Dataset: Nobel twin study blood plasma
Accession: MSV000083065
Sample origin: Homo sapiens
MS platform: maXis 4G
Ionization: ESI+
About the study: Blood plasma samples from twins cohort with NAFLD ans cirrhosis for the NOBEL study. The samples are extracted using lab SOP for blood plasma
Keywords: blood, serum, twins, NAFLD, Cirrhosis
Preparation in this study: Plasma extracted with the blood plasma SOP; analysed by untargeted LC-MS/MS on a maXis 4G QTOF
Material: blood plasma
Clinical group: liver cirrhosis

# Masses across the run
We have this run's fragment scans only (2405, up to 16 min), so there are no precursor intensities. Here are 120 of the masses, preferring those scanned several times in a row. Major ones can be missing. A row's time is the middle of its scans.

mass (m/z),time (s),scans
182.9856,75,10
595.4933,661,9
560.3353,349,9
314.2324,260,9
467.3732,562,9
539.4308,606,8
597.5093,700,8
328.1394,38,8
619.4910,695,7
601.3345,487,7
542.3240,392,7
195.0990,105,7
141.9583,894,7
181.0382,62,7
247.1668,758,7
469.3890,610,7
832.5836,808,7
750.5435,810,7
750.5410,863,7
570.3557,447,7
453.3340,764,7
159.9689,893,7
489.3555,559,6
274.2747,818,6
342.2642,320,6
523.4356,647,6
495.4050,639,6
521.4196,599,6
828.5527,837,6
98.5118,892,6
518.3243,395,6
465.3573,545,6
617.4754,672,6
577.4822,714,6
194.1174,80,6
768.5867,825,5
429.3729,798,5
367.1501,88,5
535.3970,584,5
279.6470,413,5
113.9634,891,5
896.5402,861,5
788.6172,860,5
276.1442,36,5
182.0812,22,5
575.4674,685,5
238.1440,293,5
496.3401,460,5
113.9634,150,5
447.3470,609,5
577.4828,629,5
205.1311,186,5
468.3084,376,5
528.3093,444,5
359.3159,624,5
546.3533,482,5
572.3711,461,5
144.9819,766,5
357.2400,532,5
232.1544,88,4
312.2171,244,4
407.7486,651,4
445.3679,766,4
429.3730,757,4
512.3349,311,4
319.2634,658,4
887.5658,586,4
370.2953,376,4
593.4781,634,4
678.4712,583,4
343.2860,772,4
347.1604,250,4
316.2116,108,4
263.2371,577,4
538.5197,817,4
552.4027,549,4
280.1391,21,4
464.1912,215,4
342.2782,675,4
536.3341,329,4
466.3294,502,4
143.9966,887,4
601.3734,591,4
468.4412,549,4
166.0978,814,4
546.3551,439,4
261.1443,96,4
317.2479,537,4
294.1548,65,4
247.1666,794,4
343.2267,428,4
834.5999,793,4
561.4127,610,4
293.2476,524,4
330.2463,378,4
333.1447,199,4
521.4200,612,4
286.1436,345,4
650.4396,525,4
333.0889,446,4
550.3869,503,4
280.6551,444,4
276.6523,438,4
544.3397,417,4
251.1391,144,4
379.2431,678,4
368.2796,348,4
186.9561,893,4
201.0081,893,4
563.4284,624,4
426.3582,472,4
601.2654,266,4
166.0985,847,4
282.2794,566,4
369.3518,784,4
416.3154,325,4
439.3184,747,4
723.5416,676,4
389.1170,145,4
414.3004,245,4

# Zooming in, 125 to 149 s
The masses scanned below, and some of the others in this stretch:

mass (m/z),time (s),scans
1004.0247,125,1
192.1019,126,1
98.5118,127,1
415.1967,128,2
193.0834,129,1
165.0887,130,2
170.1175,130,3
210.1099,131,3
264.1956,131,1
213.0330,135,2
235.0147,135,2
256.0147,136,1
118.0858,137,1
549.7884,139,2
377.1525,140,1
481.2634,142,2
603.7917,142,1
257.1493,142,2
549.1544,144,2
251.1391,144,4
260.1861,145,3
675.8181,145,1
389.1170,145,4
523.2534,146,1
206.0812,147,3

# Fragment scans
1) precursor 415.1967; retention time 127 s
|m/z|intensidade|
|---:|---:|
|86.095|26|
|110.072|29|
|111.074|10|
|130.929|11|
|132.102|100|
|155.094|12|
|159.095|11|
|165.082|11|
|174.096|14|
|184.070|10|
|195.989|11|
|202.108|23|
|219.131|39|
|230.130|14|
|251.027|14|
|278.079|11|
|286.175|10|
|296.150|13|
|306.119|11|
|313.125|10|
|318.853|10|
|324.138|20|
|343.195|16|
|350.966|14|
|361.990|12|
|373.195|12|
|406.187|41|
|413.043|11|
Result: Fragments with one fitting formula: 132.102 C6H14NO2+.

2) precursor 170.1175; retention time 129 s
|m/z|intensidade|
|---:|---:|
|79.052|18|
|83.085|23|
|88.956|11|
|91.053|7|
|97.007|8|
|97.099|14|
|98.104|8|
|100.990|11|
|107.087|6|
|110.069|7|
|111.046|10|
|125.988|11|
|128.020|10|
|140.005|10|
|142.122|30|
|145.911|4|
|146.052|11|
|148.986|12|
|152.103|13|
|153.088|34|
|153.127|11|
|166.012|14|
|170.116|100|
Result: Ion formula probably C9H16NO2+.

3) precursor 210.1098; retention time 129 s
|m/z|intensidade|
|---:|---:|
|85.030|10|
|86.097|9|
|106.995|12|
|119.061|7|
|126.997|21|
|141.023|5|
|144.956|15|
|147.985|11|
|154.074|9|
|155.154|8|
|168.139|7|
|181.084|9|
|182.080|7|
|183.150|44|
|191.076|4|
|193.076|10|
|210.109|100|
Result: Ion formula probably C9H17NNaO3+. A better scan would help confirm this.

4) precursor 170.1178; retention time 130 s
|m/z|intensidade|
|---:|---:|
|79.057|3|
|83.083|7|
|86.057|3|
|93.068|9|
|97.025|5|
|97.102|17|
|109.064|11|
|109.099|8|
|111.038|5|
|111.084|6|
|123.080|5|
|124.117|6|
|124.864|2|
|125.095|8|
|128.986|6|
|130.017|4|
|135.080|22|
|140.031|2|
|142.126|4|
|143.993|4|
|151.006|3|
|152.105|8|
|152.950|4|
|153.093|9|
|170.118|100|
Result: Ion formula C9H16NO2+; adduct and structure open.

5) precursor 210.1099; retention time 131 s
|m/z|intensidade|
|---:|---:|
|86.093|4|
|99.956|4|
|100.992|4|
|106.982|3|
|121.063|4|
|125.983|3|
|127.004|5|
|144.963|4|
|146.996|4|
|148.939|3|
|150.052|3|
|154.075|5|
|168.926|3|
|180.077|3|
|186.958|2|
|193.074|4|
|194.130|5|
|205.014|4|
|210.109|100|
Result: Ion formula probably C9H17NNaO3+. A better scan would help confirm this.

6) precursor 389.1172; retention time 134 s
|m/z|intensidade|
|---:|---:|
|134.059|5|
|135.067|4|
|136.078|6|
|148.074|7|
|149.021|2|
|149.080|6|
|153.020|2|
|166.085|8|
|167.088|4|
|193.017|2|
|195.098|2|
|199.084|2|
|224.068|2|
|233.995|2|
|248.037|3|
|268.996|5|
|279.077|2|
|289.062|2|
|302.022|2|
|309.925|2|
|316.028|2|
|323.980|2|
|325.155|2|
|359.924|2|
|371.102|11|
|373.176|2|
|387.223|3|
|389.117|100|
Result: C19H21N2O5S+; most likely C19H20N2O5S as [M+H]+. No structure assigned.

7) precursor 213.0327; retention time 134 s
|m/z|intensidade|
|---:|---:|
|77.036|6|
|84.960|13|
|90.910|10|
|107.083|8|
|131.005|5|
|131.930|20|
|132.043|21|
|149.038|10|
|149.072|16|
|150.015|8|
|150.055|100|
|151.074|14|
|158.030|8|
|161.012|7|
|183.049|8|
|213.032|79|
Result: [M+H]+ of C8H8N2O3S, probably Zonisamide, NS(=O)(=O)Cc1noc2ccccc12.

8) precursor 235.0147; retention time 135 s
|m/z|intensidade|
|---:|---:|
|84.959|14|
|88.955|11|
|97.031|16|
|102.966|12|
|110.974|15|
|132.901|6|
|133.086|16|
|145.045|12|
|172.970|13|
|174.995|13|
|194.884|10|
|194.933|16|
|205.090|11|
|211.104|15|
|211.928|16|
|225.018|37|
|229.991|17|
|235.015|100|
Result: Comes out with scan 7, and together they fit one molecule, C8H8N2O3S, as [M+H]+ there and [M+Na]+ here. That would make the ion C8H8N2NaO3S+.

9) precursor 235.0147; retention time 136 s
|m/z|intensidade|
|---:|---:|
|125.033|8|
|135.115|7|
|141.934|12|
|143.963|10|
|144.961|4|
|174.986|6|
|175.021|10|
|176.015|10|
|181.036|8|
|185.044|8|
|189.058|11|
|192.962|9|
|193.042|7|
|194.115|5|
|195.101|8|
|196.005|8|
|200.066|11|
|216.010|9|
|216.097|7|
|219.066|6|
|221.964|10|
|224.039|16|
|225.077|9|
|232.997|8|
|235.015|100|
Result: Elutes with scan 7, and the two masses fit one molecule, C8H8N2O3S, as [M+H]+ there and [M+Na]+ here. That would make the ion C8H8N2NaO3S+.

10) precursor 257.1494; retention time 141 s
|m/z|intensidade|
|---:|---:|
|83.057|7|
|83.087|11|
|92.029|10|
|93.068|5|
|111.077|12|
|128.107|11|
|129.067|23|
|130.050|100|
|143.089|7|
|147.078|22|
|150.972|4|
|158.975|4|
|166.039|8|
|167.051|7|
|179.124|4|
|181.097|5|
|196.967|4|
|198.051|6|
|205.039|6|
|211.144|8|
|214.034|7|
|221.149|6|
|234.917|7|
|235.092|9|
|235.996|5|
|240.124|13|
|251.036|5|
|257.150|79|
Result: C12H21N2O4+; most likely C12H20N2O4 as [M+H]+. No structure assigned.
Assigned peaks:
128.107 C7H14NO+
130.050 C5H8NO3+
181.097 C9H13N2O2+ (C3H8O2 lost)
211.144 C11H19N2O2+ (CH2O2 lost)
257.150 C12H21N2O4+ (precursor)

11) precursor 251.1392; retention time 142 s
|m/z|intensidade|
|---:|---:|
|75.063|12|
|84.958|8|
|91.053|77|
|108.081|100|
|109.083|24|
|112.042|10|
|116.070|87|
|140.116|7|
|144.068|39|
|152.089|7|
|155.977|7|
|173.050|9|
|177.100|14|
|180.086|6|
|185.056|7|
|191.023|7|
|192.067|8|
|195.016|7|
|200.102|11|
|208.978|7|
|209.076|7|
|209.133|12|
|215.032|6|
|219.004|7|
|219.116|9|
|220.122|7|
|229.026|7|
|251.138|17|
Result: Tentatively Lacosamide, COCC(NC(C)=O)C(=O)NCc1ccccc1 (C13H18N2O3, [M+H]+). Class: Carboxylic acids and derivatives. A better scan would help confirm this.
Assigned peaks:
108.081 C7H10N+
116.070 C5H10NO2+
144.068 C9H8N2+•
251.138 C13H19N2O3+ (precursor)
Chance of each structure for C13H18N2O3 [M+H]+:
Lacosamide, COCC(NC(C)=O)C(=O)NCc1ccccc1, p=0.52
none of these, p=0.48

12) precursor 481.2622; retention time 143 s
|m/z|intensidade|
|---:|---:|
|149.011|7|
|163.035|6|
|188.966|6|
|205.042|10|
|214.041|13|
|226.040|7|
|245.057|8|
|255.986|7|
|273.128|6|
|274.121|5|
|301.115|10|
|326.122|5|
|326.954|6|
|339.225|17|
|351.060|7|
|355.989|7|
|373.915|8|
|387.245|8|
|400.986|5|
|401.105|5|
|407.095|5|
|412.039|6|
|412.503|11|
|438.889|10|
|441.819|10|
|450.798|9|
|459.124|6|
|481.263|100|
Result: Ion formula probably C20H42NaO11+. This ion alone may not settle the call.

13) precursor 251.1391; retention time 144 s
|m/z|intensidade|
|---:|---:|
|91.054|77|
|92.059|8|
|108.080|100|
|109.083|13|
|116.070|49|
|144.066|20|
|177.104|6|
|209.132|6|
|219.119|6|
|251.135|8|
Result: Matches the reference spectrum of Lacosamide. Formula C13H18N2O3, ion [M+H]+, structure c1ccccc1CNC(=O)C(COC)NC(C)=O.
Assigned peaks:
91.054 C7H7+ benzyl/tropylium
108.080 C7H10N+ from *NCc1ccccc1
116.070 C5H10NO2+ from *C(COC)NC(C)=O
144.066 C6H10NO3+ from *C(=O)C(COC)NC(C)=O

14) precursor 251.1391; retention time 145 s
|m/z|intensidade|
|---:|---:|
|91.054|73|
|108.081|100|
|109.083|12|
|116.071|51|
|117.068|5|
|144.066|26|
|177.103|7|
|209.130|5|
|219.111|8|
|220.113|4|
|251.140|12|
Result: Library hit: Lacosamide; C13H18N2O3; [M+H]+; c1(CNC(=O)C(COC)NC(C)=O)ccccc1.
Assigned peaks:
91.054 C7H7+ benzyl/tropylium
108.081 C7H10N+ from *NCc1ccccc1
116.071 C5H10NO2+ from *C(COC)NC(C)=O
251.140 C13H19N2O3+ (precursor)

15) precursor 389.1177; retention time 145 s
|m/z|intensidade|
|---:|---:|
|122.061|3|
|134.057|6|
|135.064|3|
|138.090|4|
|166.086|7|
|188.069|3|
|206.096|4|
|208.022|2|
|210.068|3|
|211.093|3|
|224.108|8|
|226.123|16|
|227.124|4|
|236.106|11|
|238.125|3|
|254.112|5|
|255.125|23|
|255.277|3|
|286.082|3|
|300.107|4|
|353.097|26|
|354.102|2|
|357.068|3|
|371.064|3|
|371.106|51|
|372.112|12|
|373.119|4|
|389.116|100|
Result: Ion formula probably C19H21N2O5S+. A better scan would help confirm this.
Assigned peaks:
135.064 C5H11O4+
166.086 C9H12NO2+
206.096 C15H12N+
236.106 C16H14NO+
255.125 C16H17NO2+•
371.106 C19H19N2O4S+ (H2O lost)
389.116 C19H21N2O5S+ (precursor)
Chance of each structure for C19H20N2O5S [M+H]+:
CC(O)c1ccc(C(O)COc2ccc(CC3SC(=O)NC3=O)cc2)nc1, p=0.13
O=C1NC(=O)C(Cc2ccc(OCCc3ccc(C(O)CO)cn3)cc2)S1 (in silico), p=0.04
none of these, p=0.83

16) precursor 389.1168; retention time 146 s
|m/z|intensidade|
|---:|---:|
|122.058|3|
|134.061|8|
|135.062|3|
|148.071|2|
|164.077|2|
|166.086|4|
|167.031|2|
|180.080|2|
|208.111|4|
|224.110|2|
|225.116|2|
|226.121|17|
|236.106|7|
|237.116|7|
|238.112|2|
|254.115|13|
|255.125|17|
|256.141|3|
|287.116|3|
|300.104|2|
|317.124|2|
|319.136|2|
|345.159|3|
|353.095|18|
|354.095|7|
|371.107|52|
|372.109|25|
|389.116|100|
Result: Losses from the precursor: H2O to 371.107, 2 H2O to 353.095.

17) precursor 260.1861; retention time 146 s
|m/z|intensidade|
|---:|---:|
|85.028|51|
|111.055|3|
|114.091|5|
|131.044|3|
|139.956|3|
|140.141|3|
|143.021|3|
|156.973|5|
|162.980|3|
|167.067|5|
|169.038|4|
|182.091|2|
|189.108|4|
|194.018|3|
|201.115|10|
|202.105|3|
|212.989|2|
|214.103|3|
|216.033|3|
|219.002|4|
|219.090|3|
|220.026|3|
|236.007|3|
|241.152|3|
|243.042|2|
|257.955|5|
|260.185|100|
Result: Ion formula probably C13H26NO4+.
Assigned peaks:
85.028 C4H5O2+
114.091 C6H12NO+
260.185 C13H26NO4+ (precursor)

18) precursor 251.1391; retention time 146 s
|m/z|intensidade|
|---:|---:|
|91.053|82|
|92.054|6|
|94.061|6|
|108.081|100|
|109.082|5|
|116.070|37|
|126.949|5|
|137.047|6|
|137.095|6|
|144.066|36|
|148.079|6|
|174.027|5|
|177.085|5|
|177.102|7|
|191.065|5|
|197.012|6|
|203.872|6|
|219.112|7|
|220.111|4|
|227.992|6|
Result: Tentatively Lacosamide, COCC(NC(C)=O)C(=O)NCc1ccccc1 (C13H18N2O3, [M+H]+). A better scan would help confirm this.
Assigned peaks:
108.081 C7H10N+
116.070 C5H10NO2+
144.066 C6H10NO3+
177.102 C10H13N2O+ (C3H6O2 lost)
219.112 C12H15N2O2+ (CH4O lost)
Chance of each structure for C13H18N2O3 [M+H]+:
Lacosamide, COCC(NC(C)=O)C(=O)NCc1ccccc1, p=0.52
none of these, p=0.48

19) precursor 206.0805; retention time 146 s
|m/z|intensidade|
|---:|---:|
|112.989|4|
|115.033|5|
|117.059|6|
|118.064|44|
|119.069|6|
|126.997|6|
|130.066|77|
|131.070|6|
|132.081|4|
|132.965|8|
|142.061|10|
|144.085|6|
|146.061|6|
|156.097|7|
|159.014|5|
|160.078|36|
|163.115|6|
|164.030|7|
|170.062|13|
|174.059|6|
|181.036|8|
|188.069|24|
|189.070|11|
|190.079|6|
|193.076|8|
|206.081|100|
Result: Tentatively Indolelactic acid, O=C(O)C(O)Cc1c[nH]c2ccccc12 (C11H11NO3, [M+H]+). A better scan would help confirm this.
Assigned peaks:
118.064 C8H8N+ (C3H4O3 lost)
130.066 C9H8N+ (C2H4O3 lost)
132.081 C9H10N+ (C2H2O3 lost)
188.069 C11H10NO2+ (H2O lost)
206.081 C11H12NO3+ (precursor)
Chance of each structure for C11H11NO3 [M+H]+:
Indolelactic acid, O=C(O)C(O)Cc1c[nH]c2ccccc12, p=0.60
2-hydroxy-3-(1H-indol-7-yl)propanoic acid, O=C(O)C(O)Cc1cccc2cc[nH]c12, p=0.09
none of these, p=0.31

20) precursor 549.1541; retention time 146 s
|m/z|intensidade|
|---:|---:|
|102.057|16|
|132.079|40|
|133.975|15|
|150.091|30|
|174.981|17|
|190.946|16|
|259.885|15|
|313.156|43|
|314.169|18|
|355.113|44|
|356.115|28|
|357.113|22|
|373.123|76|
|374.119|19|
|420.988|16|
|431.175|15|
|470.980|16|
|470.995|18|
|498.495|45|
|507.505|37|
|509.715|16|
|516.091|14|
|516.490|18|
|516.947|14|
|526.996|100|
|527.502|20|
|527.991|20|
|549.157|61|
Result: Losses from the precursor: C6H8O6 to 373.123. Fragments with one fitting formula: 150.091 C9H12NO+.

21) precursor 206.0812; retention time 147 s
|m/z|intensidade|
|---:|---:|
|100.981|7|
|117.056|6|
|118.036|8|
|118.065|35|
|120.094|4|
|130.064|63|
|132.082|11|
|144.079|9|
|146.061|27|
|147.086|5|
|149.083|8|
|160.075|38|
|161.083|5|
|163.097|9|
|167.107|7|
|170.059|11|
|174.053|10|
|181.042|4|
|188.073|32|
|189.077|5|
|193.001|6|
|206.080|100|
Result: Ion formula C11H12NO3+; adduct and structure open. A better scan would help confirm this.

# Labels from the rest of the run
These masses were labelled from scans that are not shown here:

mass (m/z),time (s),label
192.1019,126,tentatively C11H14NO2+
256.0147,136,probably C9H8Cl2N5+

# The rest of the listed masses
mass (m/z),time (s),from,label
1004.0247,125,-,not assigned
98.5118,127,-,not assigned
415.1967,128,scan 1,not assigned
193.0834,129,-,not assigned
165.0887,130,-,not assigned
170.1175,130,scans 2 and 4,tentatively C9H16NO2+
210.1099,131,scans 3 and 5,tentatively C9H17NNaO3+
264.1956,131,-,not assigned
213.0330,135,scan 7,"likely Zonisamide, C8H8N2O3S [M+H]+"
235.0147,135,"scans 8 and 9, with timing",probably [M+Na]+ of the molecule that gives 213.0330 (likely Zonisamide)
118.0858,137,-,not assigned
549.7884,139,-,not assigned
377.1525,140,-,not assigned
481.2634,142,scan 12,tentatively C20H42NaO11+
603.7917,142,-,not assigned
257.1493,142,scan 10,probably C12H20N2O4 [M+H]+
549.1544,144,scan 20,not assigned
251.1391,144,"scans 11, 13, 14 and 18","putatively Lacosamide, C13H18N2O3 [M+H]+"
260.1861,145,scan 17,tentatively C13H26NO4+
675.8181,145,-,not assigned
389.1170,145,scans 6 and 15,probably C19H20N2O5S [M+H]+
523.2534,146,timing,probably [2M+Na]+ of the molecule that gives 251.1391 (putatively Lacosamide)
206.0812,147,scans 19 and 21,"tentatively Indolelactic acid, C11H11NO3 [M+H]+"

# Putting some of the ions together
- At 135 s, 2 masses probably come from one molecule, likely Zonisamide (C8H8N2O3S): 213.0330 [M+H]+ and 235.0147 [M+Na]+.
- At 144 s, 2 masses probably come from one molecule, putatively Lacosamide (C13H18N2O3): 251.1391 [M+H]+ and 523.2534 [2M+Na]+.